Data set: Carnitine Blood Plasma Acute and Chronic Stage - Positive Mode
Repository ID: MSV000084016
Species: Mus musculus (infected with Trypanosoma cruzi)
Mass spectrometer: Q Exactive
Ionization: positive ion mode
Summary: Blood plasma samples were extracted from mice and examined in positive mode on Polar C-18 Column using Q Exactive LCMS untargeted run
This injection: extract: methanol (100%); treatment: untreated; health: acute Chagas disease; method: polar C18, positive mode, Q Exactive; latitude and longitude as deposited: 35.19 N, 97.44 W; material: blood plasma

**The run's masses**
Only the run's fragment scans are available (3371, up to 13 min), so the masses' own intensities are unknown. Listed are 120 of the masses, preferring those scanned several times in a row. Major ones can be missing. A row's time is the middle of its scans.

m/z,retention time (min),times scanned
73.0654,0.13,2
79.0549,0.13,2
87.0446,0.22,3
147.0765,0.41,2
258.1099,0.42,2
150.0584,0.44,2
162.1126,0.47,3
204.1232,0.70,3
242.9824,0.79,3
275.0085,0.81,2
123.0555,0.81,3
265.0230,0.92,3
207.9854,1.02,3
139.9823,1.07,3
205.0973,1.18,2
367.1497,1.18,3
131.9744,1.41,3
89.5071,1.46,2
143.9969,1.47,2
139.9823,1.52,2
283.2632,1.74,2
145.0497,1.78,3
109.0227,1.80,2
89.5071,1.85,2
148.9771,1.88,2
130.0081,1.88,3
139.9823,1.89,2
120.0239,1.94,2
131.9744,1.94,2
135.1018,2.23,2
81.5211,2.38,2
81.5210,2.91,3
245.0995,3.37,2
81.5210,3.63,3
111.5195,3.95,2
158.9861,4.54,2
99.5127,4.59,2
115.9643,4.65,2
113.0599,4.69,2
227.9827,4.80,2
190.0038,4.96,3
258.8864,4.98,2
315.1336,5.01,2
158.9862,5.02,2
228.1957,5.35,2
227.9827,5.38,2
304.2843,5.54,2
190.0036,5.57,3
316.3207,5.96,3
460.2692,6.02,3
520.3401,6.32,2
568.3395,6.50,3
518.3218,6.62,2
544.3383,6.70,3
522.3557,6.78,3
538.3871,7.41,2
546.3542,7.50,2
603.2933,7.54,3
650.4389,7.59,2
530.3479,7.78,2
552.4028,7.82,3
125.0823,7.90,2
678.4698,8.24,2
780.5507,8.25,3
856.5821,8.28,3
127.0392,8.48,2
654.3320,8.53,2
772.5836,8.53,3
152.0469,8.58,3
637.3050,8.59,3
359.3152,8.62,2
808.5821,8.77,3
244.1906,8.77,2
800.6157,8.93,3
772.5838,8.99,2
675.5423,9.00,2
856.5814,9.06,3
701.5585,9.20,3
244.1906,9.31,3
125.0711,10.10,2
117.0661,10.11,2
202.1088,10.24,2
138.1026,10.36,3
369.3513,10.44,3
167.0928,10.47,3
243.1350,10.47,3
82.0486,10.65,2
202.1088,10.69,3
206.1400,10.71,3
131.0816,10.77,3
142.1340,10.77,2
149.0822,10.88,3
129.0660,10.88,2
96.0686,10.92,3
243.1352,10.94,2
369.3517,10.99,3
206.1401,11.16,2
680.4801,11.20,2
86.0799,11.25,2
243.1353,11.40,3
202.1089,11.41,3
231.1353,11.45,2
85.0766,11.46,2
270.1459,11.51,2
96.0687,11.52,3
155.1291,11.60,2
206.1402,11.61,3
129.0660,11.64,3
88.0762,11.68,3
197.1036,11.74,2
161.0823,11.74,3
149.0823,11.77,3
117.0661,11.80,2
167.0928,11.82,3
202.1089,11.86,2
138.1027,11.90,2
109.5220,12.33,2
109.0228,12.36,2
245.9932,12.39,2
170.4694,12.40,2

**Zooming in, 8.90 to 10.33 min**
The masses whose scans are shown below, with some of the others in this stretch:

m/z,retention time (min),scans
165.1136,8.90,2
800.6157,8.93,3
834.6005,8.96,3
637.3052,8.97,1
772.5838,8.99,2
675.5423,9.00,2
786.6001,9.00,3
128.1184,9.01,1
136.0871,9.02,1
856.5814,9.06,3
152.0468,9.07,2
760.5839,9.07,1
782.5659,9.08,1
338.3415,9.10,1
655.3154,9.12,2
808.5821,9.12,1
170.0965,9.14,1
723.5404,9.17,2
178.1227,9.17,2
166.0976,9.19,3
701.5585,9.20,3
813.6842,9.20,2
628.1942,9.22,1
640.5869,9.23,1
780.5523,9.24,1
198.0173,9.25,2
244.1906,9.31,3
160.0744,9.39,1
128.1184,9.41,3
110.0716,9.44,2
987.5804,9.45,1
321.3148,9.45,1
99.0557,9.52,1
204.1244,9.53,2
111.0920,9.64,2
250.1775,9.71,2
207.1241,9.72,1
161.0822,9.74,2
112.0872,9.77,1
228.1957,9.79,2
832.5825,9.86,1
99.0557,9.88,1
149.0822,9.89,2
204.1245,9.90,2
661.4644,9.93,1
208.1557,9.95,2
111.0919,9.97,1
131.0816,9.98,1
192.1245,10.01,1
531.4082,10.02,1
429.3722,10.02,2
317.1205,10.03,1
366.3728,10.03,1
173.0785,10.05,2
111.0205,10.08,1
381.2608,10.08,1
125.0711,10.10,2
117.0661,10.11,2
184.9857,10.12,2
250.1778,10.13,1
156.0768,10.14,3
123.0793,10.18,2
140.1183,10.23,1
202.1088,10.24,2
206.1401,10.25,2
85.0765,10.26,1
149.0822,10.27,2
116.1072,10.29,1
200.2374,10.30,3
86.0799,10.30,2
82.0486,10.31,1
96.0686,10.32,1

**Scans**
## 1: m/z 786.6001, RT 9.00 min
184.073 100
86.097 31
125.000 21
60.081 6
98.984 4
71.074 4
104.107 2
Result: Lipid: PC 36:2 (C44H84NO8P, [M+H]+). Sum composition; the individual chains are not resolved.
Peaks: 60.081 = C3H10N+ | 86.097 = C5H12N+ | 125.000 = C2H6O4P+ | 184.073 = C5H15NO4P+

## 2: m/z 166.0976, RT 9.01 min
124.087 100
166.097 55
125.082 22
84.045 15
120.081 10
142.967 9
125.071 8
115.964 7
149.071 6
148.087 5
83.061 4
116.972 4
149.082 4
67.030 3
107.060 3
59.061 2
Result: Ion C8H12N3O+, likely [M+H]+ of C8H11N3O; structure open. Confidence 0.86.
Peaks: 83.061 = C4H7N2+ (loss of C4H5NO) | 84.045 = C4H6NO+ (loss of C4H6N2) | 124.087 = C6H10N3+ (loss of C2H2O) | 125.071 = C6H9N2O+ (loss of C2H3N) | 148.087 = C8H10N3+ (loss of H2O) | 149.071 = C8H9N2O+ (loss of NH3) | 166.097 = C8H12N3O+ precursor
Chance of each structure for C8H11N3O [M+H]+: 0.09 N-(2,5-dimethylpyrimidin-4-yl)acetamide, CC(=O)Nc1nc(C)ncc1C (in silico) | 0.04 CC(=O)Nc1cnc(C)nc1C (in silico) | 0.04 CC(=O)Nc1nc(C)cnc1C (in silico) | 0.83 none of these

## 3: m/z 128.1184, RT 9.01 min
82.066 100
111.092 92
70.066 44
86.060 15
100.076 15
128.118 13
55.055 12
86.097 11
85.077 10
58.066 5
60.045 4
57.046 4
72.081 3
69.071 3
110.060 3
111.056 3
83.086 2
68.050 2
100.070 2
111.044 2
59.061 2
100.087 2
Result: Ion formula C6H14N3+; adduct and structure open. Confidence 1.00.
Peaks: 55.055 = C4H7+ (loss of C2H7N3) | 58.066 = C3H8N+ (loss of C3H6N2) | 70.066 = C4H8N+ (loss of C2H6N2) | 82.066 = C5H8N+ (loss of CH6N2) | 85.077 = C4H9N2+ (loss of C2H5N) | 86.097 = C5H12N+ (loss of CH2N2) | 111.092 = C6H11N2+ (loss of NH3) | 128.118 = C6H14N3+ precursor

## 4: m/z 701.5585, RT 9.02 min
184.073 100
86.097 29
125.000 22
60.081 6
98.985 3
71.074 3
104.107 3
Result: SM 34:2;O2, C39H77N2O6P, [M+H]+; sphingomyelin by its class-specific fragments.
Peaks: 60.081 = C3H10N+ | 86.097 = C5H12N+ | 125.000 = C2H6O4P+ | 184.073 = C5H15NO4P+

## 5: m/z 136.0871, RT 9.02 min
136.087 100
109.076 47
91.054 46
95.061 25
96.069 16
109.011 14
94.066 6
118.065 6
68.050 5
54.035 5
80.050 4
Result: Ion formula C7H10N3+; adduct and structure open. Confidence 1.00.
Peaks: 54.035 = C3H4N+ (loss of C4H6N2) | 68.050 = C4H6N+ (loss of C3H4N2) | 80.050 = C5H6N+ (loss of C2H4N2) | 94.066 = C6H8N+ (loss of CH2N2) | 95.061 = C5H7N2+ (loss of C2H3N) | 109.076 = C6H9N2+ (loss of HCN) | 136.087 = C7H10N3+ precursor

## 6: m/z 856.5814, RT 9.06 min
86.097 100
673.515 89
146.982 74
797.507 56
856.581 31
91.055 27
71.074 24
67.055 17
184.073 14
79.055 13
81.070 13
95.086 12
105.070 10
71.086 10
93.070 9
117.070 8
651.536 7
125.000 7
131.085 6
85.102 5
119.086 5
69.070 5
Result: Ion C48H84NNaO8P+, likely [M+Na]+ of C48H84NO8P; structure open. Confidence 0.92. Likely class: Glycerophospholipids.
Peaks: 67.055 = C5H7+ | 69.070 = C5H9+ | 71.086 = C5H11+ | 79.055 = C6H7+ | 81.070 = C6H9+ | 85.102 = C6H13+ | 86.097 = C5H12N+ | 91.055 = C7H7+ | 93.070 = C7H9+ | 95.086 = C7H11+ | 105.070 = C8H9+ | 117.070 = C9H9+ | 119.086 = C9H11+ | 131.085 = C10H11+ | 146.982 = C2H5NaO4P+ | 856.581 = C48H84NNaO8P+ precursor

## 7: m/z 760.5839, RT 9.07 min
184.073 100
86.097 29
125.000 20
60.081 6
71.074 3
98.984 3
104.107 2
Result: Level 3: PC 34:1 | C42H82NO8P | [M+H]+.
Peaks: 60.081 = C3H10N+ | 86.097 = C5H12N+ | 125.000 = C2H6O4P+ | 184.073 = C5H15NO4P+

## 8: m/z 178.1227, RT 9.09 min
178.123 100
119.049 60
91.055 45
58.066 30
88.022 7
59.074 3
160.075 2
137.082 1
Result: Ion formula C11H16NO+; adduct and structure open. Confidence 1.00.
Peaks: 58.066 = C3H8N+ | 91.055 = C7H7+ (loss of C4H9NO) | 119.049 = C8H7O+ (loss of C3H9N) | 178.123 = C11H16NO+ precursor
Chance of each structure for C11H16NO [M]+: 0.45 trimethyl(phenacyl)azanium, C[N+](C)(C)CC(=O)c1ccccc1 | 0.07 (4-formylphenyl)methyl-trimethylazanium, C[N+](C)(C)Cc1ccc(C=O)cc1 | 0.04 trimethyl-(2-oxo-1-phenylethyl)azanium, C[N+](C)(C)C(C=O)c1ccccc1 | 0.44 none of these

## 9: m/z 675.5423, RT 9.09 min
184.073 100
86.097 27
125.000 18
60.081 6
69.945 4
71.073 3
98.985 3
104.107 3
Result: SM 32:1;O2, C37H75N2O6P, [M+H]+; sphingomyelin by its class-specific fragments. Only the total of carbons and double bonds is known.
Peaks: 60.081 = C3H10N+ | 86.097 = C5H12N+ | 125.000 = C2H6O4P+ | 184.073 = C5H15NO4P+

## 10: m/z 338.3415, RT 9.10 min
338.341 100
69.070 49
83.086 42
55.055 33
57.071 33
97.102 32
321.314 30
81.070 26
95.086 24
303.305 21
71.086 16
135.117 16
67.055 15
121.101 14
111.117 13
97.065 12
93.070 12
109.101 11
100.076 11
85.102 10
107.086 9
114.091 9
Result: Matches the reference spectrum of FA 22:1 amide: C22H43NO, ion [M+H]+. (fatty acid amide).
Peaks: 55.055 = C4H7+ | 57.071 = C4H9+ | 67.055 = C5H7+ | 69.070 = C5H9+ | 71.086 = C5H11+ | 81.070 = C6H9+ | 83.086 = C6H11+ | 85.102 = C6H13+ | 93.070 = C7H9+ | 95.086 = C7H11+ | 97.065 = C6H9O+ | 97.102 = C7H13+ | 100.076 = C5H10NO+ | 107.086 = C8H11+ | 109.101 = C8H13+ | 111.117 = C8H15+ | 114.091 = C6H12NO+ | 121.101 = C9H13+ | 135.117 = C10H15+ | 303.305 = C22H39+ (loss of H2O + NH3) | 338.341 = C22H44NO+ precursor

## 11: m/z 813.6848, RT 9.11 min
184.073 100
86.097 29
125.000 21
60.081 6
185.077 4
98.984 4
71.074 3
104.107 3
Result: [M+H]+ of SM 42:2;O2, C47H93N2O6P (rule-based lipid annotation).
Peaks: 60.081 = C3H10N+ | 86.097 = C5H12N+ | 125.000 = C2H6O4P+ | 184.073 = C5H15NO4P+

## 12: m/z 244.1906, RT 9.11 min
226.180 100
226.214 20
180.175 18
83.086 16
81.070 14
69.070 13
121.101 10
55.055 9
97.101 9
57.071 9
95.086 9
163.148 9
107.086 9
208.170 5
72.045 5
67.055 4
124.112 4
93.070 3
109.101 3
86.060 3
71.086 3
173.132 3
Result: Ion C13H26NO3+, likely [M+H]+ of C13H25NO3; structure open. Confidence 0.96. Likely class: Fatty Acyls.
Peaks: 55.055 = C4H7+ | 57.071 = C4H9+ | 67.055 = C5H7+ | 69.070 = C5H9+ | 72.045 = C3H6NO+ | 81.070 = C6H9+ | 83.086 = C6H11+ | 95.086 = C7H11+ | 97.101 = C7H13+ | 107.086 = C8H11+ | 121.101 = C9H13+ | 163.148 = C12H19+ | 180.175 = C12H22N+ (loss of CH2O2 + H2O) | 208.170 = C13H22NO+ (loss of 2 H2O) | 226.180 = C13H24NO2+ (loss of H2O)
Chance of each structure for C13H25NO3 [M+H]+: 0.21 13-amino-13-oxotridecanoic acid, NC(=O)CCCCCCCCCCCC(=O)O (in silico) | 0.79 none of these

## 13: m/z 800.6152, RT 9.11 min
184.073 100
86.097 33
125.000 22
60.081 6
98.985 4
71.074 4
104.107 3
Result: Ion formula C45H87NO8P+; adduct and structure open. Confidence 1.00. Likely class: Glycerophospholipids.
Peaks: 60.081 = C3H10N+ | 86.097 = C5H12N+ | 98.985 = H4O4P+ | 125.000 = C2H6O4P+ | 184.073 = C5H15NO4P+

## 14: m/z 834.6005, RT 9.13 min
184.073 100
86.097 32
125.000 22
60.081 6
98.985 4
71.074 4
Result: [M+H]+ of PC 40:6, C48H84NO8P (rule-based lipid annotation).
Peaks: 60.081 = C3H10N+ | 86.097 = C5H12N+ | 125.000 = C2H6O4P+ | 184.073 = C5H15NO4P+

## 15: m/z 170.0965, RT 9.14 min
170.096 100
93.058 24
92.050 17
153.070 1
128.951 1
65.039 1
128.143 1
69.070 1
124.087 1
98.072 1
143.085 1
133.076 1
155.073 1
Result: Ion formula C12H12N+; adduct and structure open. Confidence 1.00. Likely class: Benzene and substituted derivatives. Possibly formed in the source.
Peaks: 65.039 = C5H5+ | 92.050 = C6H6N+ (loss of C6H6) | 93.058 = C6H7N+• | 153.070 = C12H9+ (loss of NH3) | 170.096 = C12H12N+ precursor

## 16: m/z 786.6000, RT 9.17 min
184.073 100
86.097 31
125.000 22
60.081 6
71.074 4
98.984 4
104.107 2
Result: phosphatidylcholine; PC 36:2; C44H84NO8P; [M+H]+.
Peaks: 60.081 = C3H10N+ | 86.097 = C5H12N+ | 125.000 = C2H6O4P+ | 184.073 = C5H15NO4P+

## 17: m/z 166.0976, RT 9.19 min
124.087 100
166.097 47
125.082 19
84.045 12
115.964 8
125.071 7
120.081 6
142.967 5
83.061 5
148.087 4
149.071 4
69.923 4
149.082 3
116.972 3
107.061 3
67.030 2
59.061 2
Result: Ion C8H12N3O+, likely [M+H]+ of C8H11N3O; structure open. Confidence 0.87.
Peaks: 83.061 = C4H7N2+ (loss of C4H5NO) | 84.045 = C4H6NO+ (loss of C4H6N2) | 124.087 = C6H10N3+ (loss of C2H2O) | 125.071 = C6H9N2O+ (loss of C2H3N) | 166.097 = C8H12N3O+ precursor
Chance of each structure for C8H11N3O [M+H]+: 0.09 N-(2,5-dimethylpyrimidin-4-yl)acetamide, CC(=O)Nc1nc(C)ncc1C (in silico) | 0.04 CC(=O)Nc1cnc(C)nc1C (in silico) | 0.04 CC(=O)Nc1nc(C)cnc1C (in silico) | 0.83 none of these

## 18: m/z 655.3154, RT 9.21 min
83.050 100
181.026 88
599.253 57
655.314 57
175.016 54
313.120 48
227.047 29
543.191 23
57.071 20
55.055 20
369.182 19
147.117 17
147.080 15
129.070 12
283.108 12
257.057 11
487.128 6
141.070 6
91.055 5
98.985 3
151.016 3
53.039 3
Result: Level 4: C23H48N6NaO14+.
Peaks: 55.055 = C4H7+ | 57.071 = C4H9+ | 83.050 = C5H7O+ | 91.055 = C7H7+ | 129.070 = C10H9+ | 141.070 = C11H9+ | 147.080 = C10H11O+ | 147.117 = C11H15+ | 283.108 = C16H15N2O3+ | 487.128 = C11H24N6NaO14+ | 599.253 = C19H40N6NaO14+ (loss of C4H8) | 655.314 = C23H48N6NaO14+ precursor

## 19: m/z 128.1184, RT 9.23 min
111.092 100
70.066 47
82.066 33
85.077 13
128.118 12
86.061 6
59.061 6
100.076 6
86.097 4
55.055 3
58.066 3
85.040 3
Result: Ion C6H14N3+, likely [M+H]+ of C6H13N3; structure open. Confidence 0.90.
Peaks: 59.061 = C2H7N2+ (loss of C4H7N) | 70.066 = C4H8N+ (loss of C2H6N2) | 82.066 = C5H8N+ (loss of CH6N2) | 85.077 = C4H9N2+ (loss of C2H5N) | 86.097 = C5H12N+ (loss of CH2N2) | 111.092 = C6H11N2+ (loss of NH3) | 128.118 = C6H14N3+ precursor
Chance of each structure for C6H13N3 [M+H]+: 0.23 2-(2-methyl-4,5-dihydroimidazol-1-yl)ethanamine, CC1=NCCN1CCN | 0.06 (2-methyl-1,4,5,6-tetrahydropyrimidin-6-yl)methanamine, CC1=NCCC(CN)N1 | 0.04 2,6-dimethyl-1,4,5,6-tetrahydropyrimidin-4-amine, CC1=NC(N)CC(C)N1 | 0.67 none of these

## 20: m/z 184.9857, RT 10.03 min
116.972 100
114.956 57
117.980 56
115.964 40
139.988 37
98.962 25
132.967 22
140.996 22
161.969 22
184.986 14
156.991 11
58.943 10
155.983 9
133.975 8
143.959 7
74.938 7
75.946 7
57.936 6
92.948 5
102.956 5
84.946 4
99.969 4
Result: Reads as inorganic or metal-containing ion. Confidence 0.80.

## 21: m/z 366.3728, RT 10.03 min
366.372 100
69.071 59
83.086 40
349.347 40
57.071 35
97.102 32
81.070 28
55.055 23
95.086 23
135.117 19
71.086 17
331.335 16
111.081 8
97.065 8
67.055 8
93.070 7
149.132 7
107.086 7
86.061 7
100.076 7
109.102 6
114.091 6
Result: Ion C24H48NO+, likely [M+H]+ of C24H47NO; structure open. Confidence 0.94. Likely class: Fatty Acyls.
Peaks: 55.055 = C4H7+ | 57.071 = C4H9+ | 67.055 = C5H7+ | 69.071 = C5H9+ | 71.086 = C5H11+ | 81.070 = C6H9+ | 83.086 = C6H11+ | 86.061 = C4H8NO+ | 93.070 = C7H9+ | 95.086 = C7H11+ | 97.065 = C6H9O+ | 97.102 = C7H13+ | 100.076 = C5H10NO+ | 107.086 = C8H11+ | 109.102 = C8H13+ | 111.081 = C7H11O+ | 114.091 = C6H12NO+ | 135.117 = C10H15+ | 149.132 = C11H17+ | 349.347 = C24H45O+ (loss of NH3) | 366.372 = C24H48NO+ precursor

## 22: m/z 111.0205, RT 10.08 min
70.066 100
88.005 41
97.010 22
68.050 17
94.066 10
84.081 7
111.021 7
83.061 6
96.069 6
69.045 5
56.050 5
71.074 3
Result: No confident formula. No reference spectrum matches.

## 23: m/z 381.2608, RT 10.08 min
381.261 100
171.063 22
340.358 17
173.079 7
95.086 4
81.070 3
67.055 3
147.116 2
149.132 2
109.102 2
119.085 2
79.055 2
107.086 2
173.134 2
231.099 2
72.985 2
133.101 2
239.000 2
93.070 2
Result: Small ions: 173.134 C13H17+, 149.132 C11H17+, 109.102 C8H13+, 107.086 C8H11+, 95.086 C7H11+, 93.070 C7H9+, 81.070 C6H9+, 79.055 C6H7+, 67.055 C5H7+. No confident formula. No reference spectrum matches.

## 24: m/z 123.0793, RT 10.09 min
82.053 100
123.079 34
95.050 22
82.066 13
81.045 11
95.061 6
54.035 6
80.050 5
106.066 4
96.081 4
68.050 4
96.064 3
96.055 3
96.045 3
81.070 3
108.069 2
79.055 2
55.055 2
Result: Small ions: 95.061 C5H7N2+, 95.050 C6H7O+, 82.066 C5H8N+, 81.045 C4H5N2+, 80.050 C5H6N+, 54.035 C3H4N+. No confident formula. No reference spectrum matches.

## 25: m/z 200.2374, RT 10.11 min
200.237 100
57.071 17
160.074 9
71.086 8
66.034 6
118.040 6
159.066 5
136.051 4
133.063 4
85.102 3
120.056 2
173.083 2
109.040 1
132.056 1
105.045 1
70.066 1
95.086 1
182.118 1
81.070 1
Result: Ion formula C13H30N+; adduct and structure open.

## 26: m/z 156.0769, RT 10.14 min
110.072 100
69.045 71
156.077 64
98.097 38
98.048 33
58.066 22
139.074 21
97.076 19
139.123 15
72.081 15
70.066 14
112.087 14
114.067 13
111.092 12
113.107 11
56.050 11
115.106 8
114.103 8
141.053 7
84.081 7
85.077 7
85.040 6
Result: Likely histidine, NC(Cc1c[nH]cn1)C(=O)O (C6H9N3O2, [M+H]+). Confidence 0.71.
Peaks: 56.050 = C3H6N+ | 58.066 = C3H8N+ (loss of C3H2N2O2) | 69.045 = C3H5N2+ (loss of C3H5NO2) | 70.066 = C4H8N+ (loss of C2H2N2O2) | 72.081 = C4H10N+ (loss of C2N2O2) | 84.081 = C5H10N+ (loss of CN2O2) | 85.040 = C3H5N2O+ (loss of C3H5NO) | 85.077 = C4H9N2+ (loss of C2HNO2) | 97.076 = C5H9N2+ (loss of CHNO2) | 110.072 = C5H8N3+ histidine immonium | 112.087 = C5H10N3+ (loss of CO2) | 114.067 = C4H8N3O+ (loss of C2H2O) | 139.074 = C6H9N3O+• | 156.077 = C6H10N3O2+ precursor
Chance of each structure for C6H9N3O2 [M+H]+: 0.71 histidine, NC(Cc1c[nH]cn1)C(=O)O | 0.29 none of these

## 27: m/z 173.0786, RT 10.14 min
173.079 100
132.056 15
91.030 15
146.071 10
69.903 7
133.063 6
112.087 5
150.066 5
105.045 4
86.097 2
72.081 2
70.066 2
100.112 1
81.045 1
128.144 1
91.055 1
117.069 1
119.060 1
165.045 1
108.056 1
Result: Small ions: 119.060 C7H7N2+, 112.087 C5H10N3+, 108.056 C5H6N3+, 105.045 C6H5N2+, 91.030 C5H3N2+, 81.045 C4H5N2+, 70.066 C4H8N+. No confident formula. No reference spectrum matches.

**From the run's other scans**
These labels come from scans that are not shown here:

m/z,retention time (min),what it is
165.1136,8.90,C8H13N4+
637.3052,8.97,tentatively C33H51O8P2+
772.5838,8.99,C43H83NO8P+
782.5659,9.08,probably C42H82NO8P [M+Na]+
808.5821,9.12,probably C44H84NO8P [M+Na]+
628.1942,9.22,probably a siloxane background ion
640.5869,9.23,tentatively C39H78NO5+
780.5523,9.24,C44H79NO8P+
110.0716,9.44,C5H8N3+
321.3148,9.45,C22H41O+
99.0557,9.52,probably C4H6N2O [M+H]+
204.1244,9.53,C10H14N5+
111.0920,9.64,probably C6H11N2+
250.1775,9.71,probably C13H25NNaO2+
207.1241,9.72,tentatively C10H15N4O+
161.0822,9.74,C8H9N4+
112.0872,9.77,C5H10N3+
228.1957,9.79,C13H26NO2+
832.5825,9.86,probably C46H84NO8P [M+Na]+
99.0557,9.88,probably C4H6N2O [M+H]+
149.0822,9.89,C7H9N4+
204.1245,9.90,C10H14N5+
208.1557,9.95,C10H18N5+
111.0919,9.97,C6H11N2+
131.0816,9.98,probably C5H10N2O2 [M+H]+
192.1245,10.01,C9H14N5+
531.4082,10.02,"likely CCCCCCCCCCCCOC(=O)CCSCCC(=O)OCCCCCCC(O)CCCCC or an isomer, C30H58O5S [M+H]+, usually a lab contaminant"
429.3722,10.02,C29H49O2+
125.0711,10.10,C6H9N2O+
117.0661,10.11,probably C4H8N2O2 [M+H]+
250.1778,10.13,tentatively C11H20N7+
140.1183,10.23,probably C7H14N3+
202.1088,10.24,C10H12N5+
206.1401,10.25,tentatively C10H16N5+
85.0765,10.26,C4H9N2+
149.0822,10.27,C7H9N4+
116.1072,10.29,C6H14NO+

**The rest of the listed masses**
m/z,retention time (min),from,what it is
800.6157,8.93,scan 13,C45H87NO8P+
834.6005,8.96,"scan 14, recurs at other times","PC 40:6, C48H84NO8P [M+H]+ (perhaps background, or a peak's tail)"
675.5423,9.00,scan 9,"SM 32:1;O2, C37H75N2O6P [M+H]+"
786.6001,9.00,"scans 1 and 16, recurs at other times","PC 36:2, C44H84NO8P [M+H]+ (perhaps background, or a peak's tail)"
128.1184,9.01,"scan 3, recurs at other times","C6H14N3+ (perhaps background, or a peak's tail)"
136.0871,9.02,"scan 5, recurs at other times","C7H10N3+ (perhaps background, or a peak's tail)"
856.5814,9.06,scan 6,probably C48H84NO8P [M+Na]+
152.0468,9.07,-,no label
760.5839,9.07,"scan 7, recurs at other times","PC 34:1, C42H82NO8P [M+H]+ (perhaps background, or a peak's tail)"
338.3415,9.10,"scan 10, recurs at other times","putatively FA 22:1 amide, C22H43NO [M+H]+, usually a lab contaminant (perhaps background, or a peak's tail)"
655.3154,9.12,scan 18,C23H48N6NaO14+
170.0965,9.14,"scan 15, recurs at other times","C12H12N+ (perhaps background, or a peak's tail)"
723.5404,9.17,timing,probably [M+Na]+ of the molecule that gives 701.5585 (SM 34:2;O2)
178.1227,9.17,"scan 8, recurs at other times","C11H16NO+ (perhaps background, or a peak's tail)"
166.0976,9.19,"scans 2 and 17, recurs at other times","probably C8H11N3O [M+H]+ (perhaps background, or a peak's tail)"
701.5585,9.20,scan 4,"SM 34:2;O2, C39H77N2O6P [M+H]+"
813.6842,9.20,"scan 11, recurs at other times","SM 42:2;O2, C47H93N2O6P [M+H]+ (perhaps background, or a peak's tail)"
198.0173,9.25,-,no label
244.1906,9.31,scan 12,probably C13H25NO3 [M+H]+
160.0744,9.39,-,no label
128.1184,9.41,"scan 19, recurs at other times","probably C6H13N3 [M+H]+ (perhaps background, or a peak's tail)"
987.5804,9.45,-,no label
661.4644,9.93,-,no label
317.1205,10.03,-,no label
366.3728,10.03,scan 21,probably C24H47NO [M+H]+
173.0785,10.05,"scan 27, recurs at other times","no label (perhaps background, or a peak's tail)"
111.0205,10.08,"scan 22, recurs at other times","no label (perhaps background, or a peak's tail)"
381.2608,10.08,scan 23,no label
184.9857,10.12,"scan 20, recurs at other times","probably an inorganic or metal-containing ion (perhaps background, or a peak's tail)"
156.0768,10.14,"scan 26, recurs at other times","likely histidine, C6H9N3O2 [M+H]+ (perhaps background, or a peak's tail)"
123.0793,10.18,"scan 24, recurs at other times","no label (perhaps background, or a peak's tail)"
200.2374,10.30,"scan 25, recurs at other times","probably C13H30N+ (perhaps background, or a peak's tail)"
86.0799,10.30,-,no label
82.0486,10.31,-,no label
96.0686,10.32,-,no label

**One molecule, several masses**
- At 9.20 min, 2 masses probably come from one molecule, SM 34:2;O2 (C39H77N2O6P): 701.5585 [M+H]+ and 723.5404 [M+Na]+.